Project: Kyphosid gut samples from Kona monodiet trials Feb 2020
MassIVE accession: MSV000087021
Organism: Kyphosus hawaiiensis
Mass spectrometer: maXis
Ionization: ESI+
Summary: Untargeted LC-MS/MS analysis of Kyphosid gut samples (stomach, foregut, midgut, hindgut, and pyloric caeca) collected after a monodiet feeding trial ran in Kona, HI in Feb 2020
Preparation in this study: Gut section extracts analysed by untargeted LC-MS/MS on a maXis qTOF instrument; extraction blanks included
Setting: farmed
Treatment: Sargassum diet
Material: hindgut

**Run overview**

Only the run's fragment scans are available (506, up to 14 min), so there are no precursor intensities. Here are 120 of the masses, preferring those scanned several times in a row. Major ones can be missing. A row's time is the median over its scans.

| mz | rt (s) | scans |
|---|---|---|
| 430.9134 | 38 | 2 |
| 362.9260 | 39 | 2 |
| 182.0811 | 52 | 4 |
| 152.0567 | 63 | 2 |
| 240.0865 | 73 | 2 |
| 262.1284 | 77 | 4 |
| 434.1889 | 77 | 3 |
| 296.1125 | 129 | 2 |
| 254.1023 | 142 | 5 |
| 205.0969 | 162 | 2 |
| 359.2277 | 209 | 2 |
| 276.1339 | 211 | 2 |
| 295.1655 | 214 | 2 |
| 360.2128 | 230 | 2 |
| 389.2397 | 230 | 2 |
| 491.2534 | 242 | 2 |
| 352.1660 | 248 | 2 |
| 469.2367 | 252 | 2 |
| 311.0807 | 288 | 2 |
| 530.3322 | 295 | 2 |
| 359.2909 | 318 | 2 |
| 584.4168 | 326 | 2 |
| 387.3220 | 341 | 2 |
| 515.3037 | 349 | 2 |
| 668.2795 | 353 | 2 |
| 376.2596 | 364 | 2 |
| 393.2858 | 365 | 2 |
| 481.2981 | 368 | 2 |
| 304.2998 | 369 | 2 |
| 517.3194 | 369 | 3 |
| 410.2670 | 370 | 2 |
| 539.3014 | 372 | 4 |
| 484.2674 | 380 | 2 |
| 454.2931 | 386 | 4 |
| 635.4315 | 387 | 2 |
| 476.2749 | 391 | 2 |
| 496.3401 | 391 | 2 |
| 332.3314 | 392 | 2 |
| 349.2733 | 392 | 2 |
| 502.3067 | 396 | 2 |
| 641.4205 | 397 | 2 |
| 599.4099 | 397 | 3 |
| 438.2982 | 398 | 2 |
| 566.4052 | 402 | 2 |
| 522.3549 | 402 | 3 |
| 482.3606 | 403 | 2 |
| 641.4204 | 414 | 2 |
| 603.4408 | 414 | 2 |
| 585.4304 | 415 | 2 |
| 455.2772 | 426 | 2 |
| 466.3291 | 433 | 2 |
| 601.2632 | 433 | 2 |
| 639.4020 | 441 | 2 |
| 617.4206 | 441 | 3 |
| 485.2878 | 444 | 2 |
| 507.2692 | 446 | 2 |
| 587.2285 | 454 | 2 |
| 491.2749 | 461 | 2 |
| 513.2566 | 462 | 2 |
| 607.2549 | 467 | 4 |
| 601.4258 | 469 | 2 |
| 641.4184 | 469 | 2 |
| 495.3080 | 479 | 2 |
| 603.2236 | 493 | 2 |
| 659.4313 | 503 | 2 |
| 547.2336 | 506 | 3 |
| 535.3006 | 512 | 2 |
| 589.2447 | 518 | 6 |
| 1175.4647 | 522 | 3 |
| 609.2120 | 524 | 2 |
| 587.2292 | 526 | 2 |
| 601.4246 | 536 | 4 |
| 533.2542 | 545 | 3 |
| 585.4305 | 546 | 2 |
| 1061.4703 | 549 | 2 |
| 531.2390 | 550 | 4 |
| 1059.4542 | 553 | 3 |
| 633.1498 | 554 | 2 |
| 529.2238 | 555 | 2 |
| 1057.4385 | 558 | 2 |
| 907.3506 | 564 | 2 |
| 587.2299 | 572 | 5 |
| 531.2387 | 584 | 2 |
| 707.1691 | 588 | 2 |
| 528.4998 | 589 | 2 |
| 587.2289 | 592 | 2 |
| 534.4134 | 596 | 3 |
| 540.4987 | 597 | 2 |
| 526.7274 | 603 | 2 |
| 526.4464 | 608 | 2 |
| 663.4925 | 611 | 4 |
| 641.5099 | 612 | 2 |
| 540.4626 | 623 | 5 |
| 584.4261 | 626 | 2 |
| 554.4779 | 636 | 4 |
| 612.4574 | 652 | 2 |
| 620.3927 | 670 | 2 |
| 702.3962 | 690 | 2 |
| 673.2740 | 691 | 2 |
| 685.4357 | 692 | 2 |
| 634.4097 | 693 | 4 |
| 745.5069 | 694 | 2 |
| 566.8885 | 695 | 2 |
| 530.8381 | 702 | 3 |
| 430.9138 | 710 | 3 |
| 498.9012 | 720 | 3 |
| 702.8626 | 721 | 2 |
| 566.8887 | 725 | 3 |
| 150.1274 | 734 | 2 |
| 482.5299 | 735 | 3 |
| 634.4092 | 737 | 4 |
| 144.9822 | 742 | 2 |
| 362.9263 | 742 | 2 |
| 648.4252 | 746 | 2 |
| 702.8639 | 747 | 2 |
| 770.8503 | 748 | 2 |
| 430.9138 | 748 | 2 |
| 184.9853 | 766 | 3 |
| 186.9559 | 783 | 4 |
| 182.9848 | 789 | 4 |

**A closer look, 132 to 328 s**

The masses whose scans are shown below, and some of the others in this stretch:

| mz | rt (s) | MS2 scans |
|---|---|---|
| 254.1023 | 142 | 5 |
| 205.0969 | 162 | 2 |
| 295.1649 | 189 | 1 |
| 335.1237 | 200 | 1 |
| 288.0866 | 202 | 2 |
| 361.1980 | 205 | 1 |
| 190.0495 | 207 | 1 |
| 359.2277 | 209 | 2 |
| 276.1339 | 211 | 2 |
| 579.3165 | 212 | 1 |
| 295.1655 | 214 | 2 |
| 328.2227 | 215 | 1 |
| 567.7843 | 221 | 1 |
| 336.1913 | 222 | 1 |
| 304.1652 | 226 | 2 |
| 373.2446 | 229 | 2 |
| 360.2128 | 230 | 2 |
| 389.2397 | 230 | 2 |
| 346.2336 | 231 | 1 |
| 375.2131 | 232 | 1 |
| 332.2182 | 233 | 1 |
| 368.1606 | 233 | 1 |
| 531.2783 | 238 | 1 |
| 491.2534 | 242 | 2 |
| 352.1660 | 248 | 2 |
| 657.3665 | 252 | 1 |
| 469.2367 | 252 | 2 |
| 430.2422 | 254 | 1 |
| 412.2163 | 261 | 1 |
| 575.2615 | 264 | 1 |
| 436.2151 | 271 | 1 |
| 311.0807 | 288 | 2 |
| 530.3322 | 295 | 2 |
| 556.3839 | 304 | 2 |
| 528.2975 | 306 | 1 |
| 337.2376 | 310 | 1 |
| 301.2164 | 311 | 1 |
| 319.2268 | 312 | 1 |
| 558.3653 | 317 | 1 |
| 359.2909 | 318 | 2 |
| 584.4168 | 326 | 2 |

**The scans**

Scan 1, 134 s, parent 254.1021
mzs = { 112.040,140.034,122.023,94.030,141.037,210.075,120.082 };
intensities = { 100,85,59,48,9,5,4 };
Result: C12H16NO5+; most likely C12H15NO5 as [M+H]+. No structure assigned. Estimated probability 0.91.
Assigned peaks: 94.030 C5H4NO+ | 112.040 C5H6NO2+ | 122.023 C6H4NO2+ | 140.034 C6H6NO3+

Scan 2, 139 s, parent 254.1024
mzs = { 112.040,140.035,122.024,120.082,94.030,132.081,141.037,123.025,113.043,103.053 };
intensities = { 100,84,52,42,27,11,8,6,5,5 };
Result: C12H16NO5+; most likely C12H15NO5 as [M+H]+. No structure assigned. Estimated probability 0.91.
Assigned peaks: 94.030 C5H4NO+ | 112.040 C5H6NO2+ | 120.082 C8H10N+ | 122.024 C6H4NO2+ | 132.081 C9H10N+ | 140.035 C6H6NO3+

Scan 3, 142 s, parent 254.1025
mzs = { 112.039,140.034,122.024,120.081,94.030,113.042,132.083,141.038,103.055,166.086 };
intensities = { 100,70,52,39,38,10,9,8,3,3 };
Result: C12H16NO5+; most likely C12H15NO5 as [M+H]+. No structure assigned. Estimated probability 0.91.
Assigned peaks: 94.030 C5H4NO+ | 112.039 C5H6NO2+ | 120.081 C8H10N+ | 122.024 C6H4NO2+ | 140.034 C6H6NO3+

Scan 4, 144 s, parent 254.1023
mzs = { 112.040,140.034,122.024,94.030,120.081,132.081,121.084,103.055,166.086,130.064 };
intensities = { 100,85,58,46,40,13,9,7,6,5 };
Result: C12H16NO5+; most likely C12H15NO5 as [M+H]+. No structure assigned. Estimated probability 0.91.
Assigned peaks: 94.030 C5H4NO+ | 103.055 C8H7+ | 112.040 C5H6NO2+ | 120.081 C8H10N+ | 122.024 C6H4NO2+ | 132.081 C9H10N+ | 140.034 C6H6NO3+ | 166.086 C9H12NO2+ loss of C3H4O3

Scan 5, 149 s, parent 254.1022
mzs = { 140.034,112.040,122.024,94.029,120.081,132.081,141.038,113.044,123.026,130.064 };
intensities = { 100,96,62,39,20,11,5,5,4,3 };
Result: C12H16NO5+; most likely C12H15NO5 as [M+H]+. No structure assigned. Estimated probability 0.91.
Assigned peaks: 94.029 C5H4NO+ | 112.040 C5H6NO2+ | 120.081 C8H10N+ | 122.024 C6H4NO2+ | 132.081 C9H10N+ | 140.034 C6H6NO3+

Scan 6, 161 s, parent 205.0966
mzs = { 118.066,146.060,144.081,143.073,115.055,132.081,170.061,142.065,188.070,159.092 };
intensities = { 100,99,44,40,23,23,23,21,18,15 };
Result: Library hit: Tryptophan; C11H12N2O2; [M+H]+; NC(Cc1c[nH]c2ccccc12)C(=O)O. Isomers are not excluded. (Indoles and derivatives).
Assigned peaks: 115.055 C9H7+ loss of C2H6N2O2 | 118.066 C8H8N+ (piece *c1c[nH]c2ccccc12) | 132.081 C9H10N+ (piece *Cc1c[nH]c2ccccc12) | 142.065 C10H8N+ loss of CH5NO2 | 143.073 C10H9N+• | 144.081 C10H10N+ loss of CH3NO2 | 146.060 C9H8NO+ loss of C2H5NO | 159.092 C10H11N2+ tryptophan immonium | 170.061 C11H8NO+ loss of H2O + NH3 | 188.070 C11H10NO2+ loss of NH3

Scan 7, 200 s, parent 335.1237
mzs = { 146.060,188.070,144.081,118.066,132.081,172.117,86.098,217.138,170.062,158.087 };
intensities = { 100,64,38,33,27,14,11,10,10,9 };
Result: C16H19N2O6+; most likely C16H18N2O6 as [M+H]+. No structure assigned. Estimated probability 0.98. Likely class: Carboxylic acids and derivatives.
Chance of each structure for C16H18N2O6 [M+H]+: O=C(O)CCC(NC(Cc1c[nH]c2ccccc12)C(=O)O)C(=O)O, p=0.15 | O=C(CCC(O)C(=O)O)NC(Cc1c[nH]c2ccccc12)C(=O)O, p=0.08 | none of these, p=0.77
Assigned peaks: 132.081 C9H10N+ | 144.081 C10H10N+ | 146.060 C9H8NO+ | 188.070 C11H10NO2+

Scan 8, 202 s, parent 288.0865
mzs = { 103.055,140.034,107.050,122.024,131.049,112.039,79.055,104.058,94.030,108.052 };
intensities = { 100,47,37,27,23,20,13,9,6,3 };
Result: C15H14NO5+; most likely C15H13NO5 as [M+H]+. No structure assigned. Estimated probability 0.92.
Chance of each structure for C15H13NO5 [M+H]+: O=C(OC(Cc1ccccc1)C(=O)O)c1cccnc1O (in silico), p=0.17 | O=C(O)c1ccc(=O)n(C(Cc2ccccc2)C(=O)O)c1, p=0.10 | none of these, p=0.73
Assigned peaks: 94.030 C5H4NO+ | 103.055 C8H7+ | 107.050 C7H7O+ | 112.039 C5H6NO2+ | 122.024 C6H4NO2+ | 131.049 C9H7O+ | 140.034 C6H6NO3+

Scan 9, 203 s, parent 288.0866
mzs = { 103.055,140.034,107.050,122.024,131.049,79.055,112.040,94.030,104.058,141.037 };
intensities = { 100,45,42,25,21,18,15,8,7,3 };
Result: C15H14NO5+; most likely C15H13NO5 as [M+H]+. No structure assigned. Estimated probability 0.92.
Chance of each structure for C15H13NO5 [M+H]+: O=C(OC(Cc1ccccc1)C(=O)O)c1cccnc1O (in silico), p=0.17 | O=C(O)c1ccc(=O)n(C(Cc2ccccc2)C(=O)O)c1, p=0.10 | none of these, p=0.73
Assigned peaks: 79.055 C6H7+ | 103.055 C8H7+ | 107.050 C7H7O+ | 112.040 C5H6NO2+ | 122.024 C6H4NO2+ | 131.049 C9H7O+ | 140.034 C6H6NO3+

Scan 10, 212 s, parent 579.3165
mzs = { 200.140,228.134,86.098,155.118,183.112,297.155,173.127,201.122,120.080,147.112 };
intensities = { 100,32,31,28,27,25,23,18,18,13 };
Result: By mass alone: 155.118 C8H15N2O+.

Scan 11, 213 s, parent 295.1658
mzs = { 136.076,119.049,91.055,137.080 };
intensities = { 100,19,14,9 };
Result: H-Tyr-Leu-OH, CC(C)CC(NC(=O)C(N)Cc1ccc(O)cc1)C(=O)O or a close isomer (C15H22N2O4, [M+H]+). Estimated probability 0.95. Likely class: Carboxylic acids and derivatives.
Chance of each structure for C15H22N2O4 [M+H]+: H-Tyr-Leu-OH, CC(C)CC(NC(=O)C(N)Cc1ccc(O)cc1)C(=O)O, p=0.41 | H-Tyr-Ile-OH, CCC(C)C(NC(=O)C(N)Cc1ccc(O)cc1)C(=O)O, p=0.09 | none of these, p=0.50
Assigned peaks: 91.055 C7H7+ | 119.049 C8H7O+ | 136.076 C8H10NO+

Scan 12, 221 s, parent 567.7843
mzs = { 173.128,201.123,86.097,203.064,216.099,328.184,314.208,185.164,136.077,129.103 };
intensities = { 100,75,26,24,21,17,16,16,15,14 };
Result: By mass alone: 129.103 C6H13N2O+.

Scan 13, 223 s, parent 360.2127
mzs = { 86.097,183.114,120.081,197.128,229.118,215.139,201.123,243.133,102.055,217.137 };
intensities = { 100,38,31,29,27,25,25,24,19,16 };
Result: C16H30N3O6+; most likely C16H29N3O6 as [M+H]+. No structure assigned. Estimated probability 0.96.
Assigned peaks: 86.097 C5H12N+ | 102.055 C4H8NO2+ | 120.081 C8H10N+ | 183.114 C9H15N2O2+ | 197.128 C10H17N2O2+ | 201.123 C9H17N2O3+ | 215.139 C10H19N2O3+ | 229.118 C10H17N2O4+

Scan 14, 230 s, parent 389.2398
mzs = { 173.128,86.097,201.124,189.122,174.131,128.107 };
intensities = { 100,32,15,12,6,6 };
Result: C17H33N4O6+; most likely C17H32N4O6 as [M+H]+. No structure assigned. Estimated probability 0.96. Likely class: Polypeptides.
Chance of each structure for C17H32N4O6 [M+H]+: CC(C)CC(NC(=O)C(N)CO)C(=O)NC(CC(C)C)C(=O)NCC(=O)O (in silico), p=0.12 | CCC(C)C(NC(=O)C(N)CO)C(=O)NC(CC(C)C)C(=O)NCC(=O)O (in silico), p=0.03 | none of these, p=0.85
Assigned peaks: 86.097 C5H12N+ | 128.107 C7H14NO+ | 173.128 C8H17N2O2+ | 201.124 C9H17N2O3+

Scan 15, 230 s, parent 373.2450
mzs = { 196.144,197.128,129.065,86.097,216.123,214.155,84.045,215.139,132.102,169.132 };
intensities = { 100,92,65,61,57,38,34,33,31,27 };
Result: C17H33N4O5+; most likely C17H32N4O5 as [M+H]+. No structure assigned. Estimated probability 0.96.
Assigned peaks: 84.045 C4H6NO+ | 86.097 C5H12N+ | 129.065 C5H9N2O2+ | 132.102 C6H14NO2+ | 196.144 C10H18N3O+ | 197.128 C10H17N2O2+ | 214.155 C10H20N3O2+ | 215.139 C10H19N2O3+ | 216.123 C10H18NO4+

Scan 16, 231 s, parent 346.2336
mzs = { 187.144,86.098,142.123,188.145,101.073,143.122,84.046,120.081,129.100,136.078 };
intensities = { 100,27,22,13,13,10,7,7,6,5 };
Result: Composition C16H32N3O5+; not identified further. Another ion of the same compound would help confirm this. Estimated probability 0.92.
Assigned peaks: 86.098 C5H12N+ | 120.081 C8H10N+ | 142.123 C8H16NO+ | 187.144 C9H19N2O2+

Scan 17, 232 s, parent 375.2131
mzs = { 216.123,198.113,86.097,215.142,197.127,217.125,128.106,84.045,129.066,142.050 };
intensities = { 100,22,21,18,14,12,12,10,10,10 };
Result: C17H31N2O7+; most likely C17H30N2O7 as [M+H]+. No structure assigned. Estimated probability 0.76. Likely class: Carboxylic acids and derivatives.
Assigned peaks: 84.045 C4H6NO+ | 86.097 C5H12N+ | 129.066 C5H9N2O2+ | 142.050 C6H8NO3+ | 198.113 C10H16NO3+ | 216.123 C10H18NO4+

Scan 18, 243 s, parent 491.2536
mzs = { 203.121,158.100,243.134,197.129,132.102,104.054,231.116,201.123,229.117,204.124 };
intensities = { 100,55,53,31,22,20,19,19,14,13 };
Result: C21H39N4O7S+; most likely C21H38N4O7S as [M+H]+. No structure assigned. Estimated probability 0.98. Likely class: Carboxylic acids and derivatives.
Assigned peaks: 104.054 C4H10NS+ | 132.102 C6H14NO2+ | 158.100 C8H16NS+ | 197.129 C10H17N2O2+ | 201.123 C9H17N2O3+ | 203.121 C9H19N2OS+ | 243.134 C11H19N2O4+

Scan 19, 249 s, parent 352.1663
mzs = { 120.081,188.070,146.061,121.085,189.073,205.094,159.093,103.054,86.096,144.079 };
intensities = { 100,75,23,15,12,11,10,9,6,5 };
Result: H-phe-trp-oh, C20H21N3O3, [M+H]+, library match (level 2). SMILES NC(Cc1ccccc1)C(=O)NC(Cc1c[nH]c2ccccc12)C(=O)O.
Assigned peaks: 86.096 C5H12N+ | 103.054 C8H7+ | 120.081 C8H10N+ phenylalanine immonium | 146.061 C9H8NO+ | 159.093 C10H11N2+ tryptophan immonium | 188.070 C11H10NO2+ (piece *C(Cc1c[nH]c2ccccc12)C(=O)O)

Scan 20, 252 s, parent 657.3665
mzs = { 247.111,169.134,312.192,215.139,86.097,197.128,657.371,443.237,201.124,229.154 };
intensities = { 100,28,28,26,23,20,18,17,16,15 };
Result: Best ion formula, uncertain: C30H53N6O8S+. A better scan would help confirm this. Estimated probability 0.66.
Assigned peaks: 86.097 C5H12N+ | 169.134 C9H17N2O+ | 197.128 C10H17N2O2+ | 201.124 C9H17N2O3+ | 215.139 C10H19N2O3+ | 312.192 C15H26N3O4+ | 443.237 C19H33N5O7+• | 657.371 precursor

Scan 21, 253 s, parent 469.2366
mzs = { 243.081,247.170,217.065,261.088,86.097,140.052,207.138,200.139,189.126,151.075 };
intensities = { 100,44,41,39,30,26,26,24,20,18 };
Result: No annotation.

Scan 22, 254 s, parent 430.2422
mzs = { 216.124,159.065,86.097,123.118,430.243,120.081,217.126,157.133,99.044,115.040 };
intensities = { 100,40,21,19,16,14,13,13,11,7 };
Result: [M+H]+ of C21H35NO8, probably COC(=O)CCC(=O)OCCN1C(C)(C)CC(OC(=O)CCC(=O)OC)CC1(C)C. Estimated probability 0.76.
Chance of each structure for C21H35NO8 [M+H]+: COC(=O)CCC(=O)OCCN1C(C)(C)CC(OC(=O)CCC(=O)OC)CC1(C)C, p=0.76 | none of these, p=0.24
Assigned peaks: 86.097 C5H12N+ | 99.044 C5H7O2+ | 115.040 C5H7O3+ (piece *C(=O)CCC(=O)OC) | 120.081 C8H10N+ | 123.118 C9H15+ | 159.065 C7H11O4+ (piece *CCOC(=O)CCC(=O)OC) | 216.124 C10H18NO4+ | 430.243 precursor

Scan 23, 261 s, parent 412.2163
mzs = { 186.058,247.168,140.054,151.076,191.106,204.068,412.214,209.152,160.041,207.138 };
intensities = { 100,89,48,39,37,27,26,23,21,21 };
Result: Best ion formula, uncertain: C21H34NO5S+. Estimated probability 0.65.
Assigned peaks: 140.054 C7H10NS+ | 151.076 C9H11O2+ | 186.058 C8H12NO2S+ | 204.068 C8H14NO3S+ | 207.138 C13H19O2+ | 412.214 precursor

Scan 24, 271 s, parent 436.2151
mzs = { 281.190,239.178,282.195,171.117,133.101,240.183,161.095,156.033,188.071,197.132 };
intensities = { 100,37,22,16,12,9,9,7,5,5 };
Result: By mass alone: 171.117 C13H15+, 133.101 C10H13+.

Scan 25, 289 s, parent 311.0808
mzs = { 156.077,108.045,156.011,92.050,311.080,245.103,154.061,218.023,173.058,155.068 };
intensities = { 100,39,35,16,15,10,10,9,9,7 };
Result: [M+H]+ of C12H14N4O4S, probably Sulfadimethoxine, COc1cc(NS(=O)(=O)c2ccc(N)cc2)nc(OC)n1. Estimated probability 0.79.
Chance of each structure for C12H14N4O4S [M+H]+: Sulfadimethoxine, COc1cc(NS(=O)(=O)c2ccc(N)cc2)nc(OC)n1, p=0.79 | sulphamoprine, COc1cc(OC)nc(NS(=O)(=O)c2ccc(N)cc2)n1, p=0.09 | Sulfadoxine, COc1ncnc(NS(=O)(=O)c2ccc(N)cc2)c1OC, p=0.05 | none of these, p=0.07
Assigned peaks: 92.050 C6H6N+ (piece *c1ccc(N)cc1) | 108.045 C6H6NO+ | 154.061 C6H8N3O2+ (piece *Nc1cc(OC)nc(OC)n1) | 156.011 C6H6NO2S+ (piece *S(=O)(=O)c1ccc(N)cc1) | 156.077 C6H10N3O2+ (piece *Nc1cc(OC)nc(OC)n1) | 218.023 C6H8N3O4S+ (piece *S(=O)(=O)Nc1cc(OC)nc(OC)n1) | 311.080 precursor

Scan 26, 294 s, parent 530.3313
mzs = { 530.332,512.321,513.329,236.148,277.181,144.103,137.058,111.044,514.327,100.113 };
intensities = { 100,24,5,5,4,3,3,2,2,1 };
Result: C26H45N5NaO5+ fits the precursor's mass; [M+Na]+ of C26H45N5O5. Structure not assigned.
Assigned peaks: 100.113 C6H14N+ | 111.044 C6H7O2+ | 137.058 C6H10NaO2+ | 144.103 C7H14NO2+ | 236.148 C9H19N5NaO+ | 277.181 C17H25O3+ | 512.321 C26H43N5NaO4+ loss of H2O | 513.329 C26H44N5NaO4+• | 530.332 precursor

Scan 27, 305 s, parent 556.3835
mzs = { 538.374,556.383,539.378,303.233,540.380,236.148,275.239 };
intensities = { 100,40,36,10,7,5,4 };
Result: Best ion formula, uncertain: C30H54NO8+. Estimated probability 0.69.
Assigned peaks: 303.233 C20H31O2+ | 538.374 C30H52NO7+ loss of H2O | 556.383 precursor

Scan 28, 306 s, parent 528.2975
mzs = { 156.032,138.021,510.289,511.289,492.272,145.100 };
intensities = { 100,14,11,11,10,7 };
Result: Best ion formula, uncertain: C27H46NO7S+. Another ion of the same compound would help confirm this.

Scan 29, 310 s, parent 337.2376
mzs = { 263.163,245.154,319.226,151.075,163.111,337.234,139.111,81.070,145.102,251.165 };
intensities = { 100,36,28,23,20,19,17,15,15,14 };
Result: C20H33O4+; most likely C20H32O4 as [M+H]+. No structure assigned. A better scan would help confirm this. Estimated probability 0.79.
Chance of each structure for C20H32O4 [M+H]+: PGB1, CCCCCC(O)C=CC1=C(CCCCCCC(=O)O)C(=O)CC1, p=0.18 | none of these, p=0.82
Assigned peaks: 81.070 C6H9+ | 139.111 C9H15O+ | 145.102 C11H13+ | 151.075 C9H11O2+ | 163.111 C11H15O+ | 251.165 C15H23O3+ loss of C5H10O | 319.226 C20H31O3+ loss of H2O

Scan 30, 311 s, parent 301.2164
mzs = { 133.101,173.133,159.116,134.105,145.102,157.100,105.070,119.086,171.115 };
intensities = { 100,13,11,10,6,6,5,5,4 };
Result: Composition C20H29O2+; not identified further. Estimated probability 1.00. Likely class: Prenol lipids.
Assigned peaks: 105.070 C8H9+ | 119.086 C9H11+ | 133.101 C10H13+ | 145.102 C11H13+ | 173.133 C13H17+

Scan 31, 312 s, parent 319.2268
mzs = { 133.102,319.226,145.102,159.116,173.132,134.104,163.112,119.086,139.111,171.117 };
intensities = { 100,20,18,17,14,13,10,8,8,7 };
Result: Elutes with scan 29, and together they fit one molecule, C20H32O4, as [M+H]+ there and [M+H-H2O]+ here. The ion is then C20H31O3+.
Assigned peaks: 119.086 C9H11+ | 133.102 C10H13+ | 139.111 C9H15O+ | 145.102 C11H13+ | 163.112 C11H15O+ | 171.117 C13H15+ | 173.132 C13H17+ | 319.226 precursor

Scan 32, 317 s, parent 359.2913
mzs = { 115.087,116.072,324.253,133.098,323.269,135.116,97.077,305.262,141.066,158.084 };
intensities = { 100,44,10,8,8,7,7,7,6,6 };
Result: Tentatively 3-hydroxytetradecanoyl ornithine, CCCCCCCCCCCC(O)CC(=O)NC(CCCN)C(=O)O or a related isomer (C19H38N2O4, [M+H]+). Estimated probability 0.69. Likely class: Carboxylic acids and derivatives.
Assigned peaks: 97.077 C5H9N2+ | 115.087 C5H11N2O+ | 133.098 C5H13N2O2+ | 141.066 C6H9N2O2+

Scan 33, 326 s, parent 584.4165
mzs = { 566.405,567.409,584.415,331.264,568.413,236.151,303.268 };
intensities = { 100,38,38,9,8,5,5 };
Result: C32H58NO8+; most likely C32H57NO8 as [M+H]+. No structure assigned. Estimated probability 0.74.
Assigned peaks: 236.151 C10H22NO5+ | 303.268 C21H35O+ | 331.264 C22H35O2+ | 566.405 C32H56NO7+ loss of H2O | 584.415 precursor

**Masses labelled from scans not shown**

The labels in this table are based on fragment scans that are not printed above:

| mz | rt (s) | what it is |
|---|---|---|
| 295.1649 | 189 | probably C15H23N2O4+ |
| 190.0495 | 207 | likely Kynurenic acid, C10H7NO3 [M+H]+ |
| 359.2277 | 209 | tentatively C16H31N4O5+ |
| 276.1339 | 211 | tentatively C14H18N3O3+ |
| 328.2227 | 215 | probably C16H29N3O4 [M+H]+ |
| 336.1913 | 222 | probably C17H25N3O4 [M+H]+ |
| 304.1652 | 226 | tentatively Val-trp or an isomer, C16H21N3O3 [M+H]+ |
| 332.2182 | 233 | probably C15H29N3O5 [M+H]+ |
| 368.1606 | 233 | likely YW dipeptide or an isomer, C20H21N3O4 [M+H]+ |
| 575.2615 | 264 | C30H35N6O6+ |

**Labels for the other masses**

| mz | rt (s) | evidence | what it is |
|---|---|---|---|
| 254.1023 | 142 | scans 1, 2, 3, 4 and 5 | probably C12H15NO5 [M+H]+ |
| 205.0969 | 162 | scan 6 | putatively Tryptophan, C11H12N2O2 [M+H]+ |
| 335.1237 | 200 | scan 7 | probably C16H18N2O6 [M+H]+ |
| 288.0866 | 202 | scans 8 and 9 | probably C15H13NO5 [M+H]+ |
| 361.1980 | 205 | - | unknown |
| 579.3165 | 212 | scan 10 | unknown |
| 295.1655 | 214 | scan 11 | H-Tyr-Leu-OH or an isomer, C15H22N2O4 [M+H]+ |
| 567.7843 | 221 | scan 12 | unknown |
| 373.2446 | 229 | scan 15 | probably C17H32N4O5 [M+H]+ |
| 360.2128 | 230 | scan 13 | probably C16H29N3O6 [M+H]+ |
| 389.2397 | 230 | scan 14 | probably C17H32N4O6 [M+H]+ |
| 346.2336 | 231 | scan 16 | probably C16H32N3O5+ |
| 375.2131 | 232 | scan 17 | probably C17H30N2O7 [M+H]+ |
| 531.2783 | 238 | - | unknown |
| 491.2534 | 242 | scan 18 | probably C21H38N4O7S [M+H]+ |
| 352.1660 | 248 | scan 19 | putatively H-phe-trp-oh, C20H21N3O3 [M+H]+ |
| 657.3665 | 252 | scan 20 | tentatively C30H53N6O8S+ |
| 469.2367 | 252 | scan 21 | unknown |
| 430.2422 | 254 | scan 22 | likely COC(=O)CCC(=O)OCCN1C(C)(C)CC(OC(=O)CCC(=O)OC)CC1(C)C, C21H35NO8 [M+H]+, usually a lab contaminant |
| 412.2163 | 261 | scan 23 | tentatively C21H34NO5S+ |
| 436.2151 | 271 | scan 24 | unknown |
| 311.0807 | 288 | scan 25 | likely Sulfadimethoxine, C12H14N4O4S [M+H]+, often an added standard |
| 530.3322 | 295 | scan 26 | probably C26H45N5O5 [M+Na]+ |
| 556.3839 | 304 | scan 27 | tentatively C30H54NO8+ |
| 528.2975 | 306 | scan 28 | tentatively C27H46NO7S+ |
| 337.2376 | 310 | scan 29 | probably C20H32O4 [M+H]+ |
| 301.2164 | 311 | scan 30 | C20H29O2+ |
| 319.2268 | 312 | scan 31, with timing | probably [M+H-H2O]+ of the molecule that gives 337.2376 (C20H32O4) |
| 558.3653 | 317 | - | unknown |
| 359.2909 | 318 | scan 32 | tentatively 3-hydroxytetradecanoyl ornithine or an isomer, C19H38N2O4 [M+H]+ |
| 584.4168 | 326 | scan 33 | probably C32H57NO8 [M+H]+ |

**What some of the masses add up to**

- At 310 s, 2 masses probably come from one molecule, C20H32O4: 337.2376 [M+H]+ and 319.2268 [M+H-H2O]+.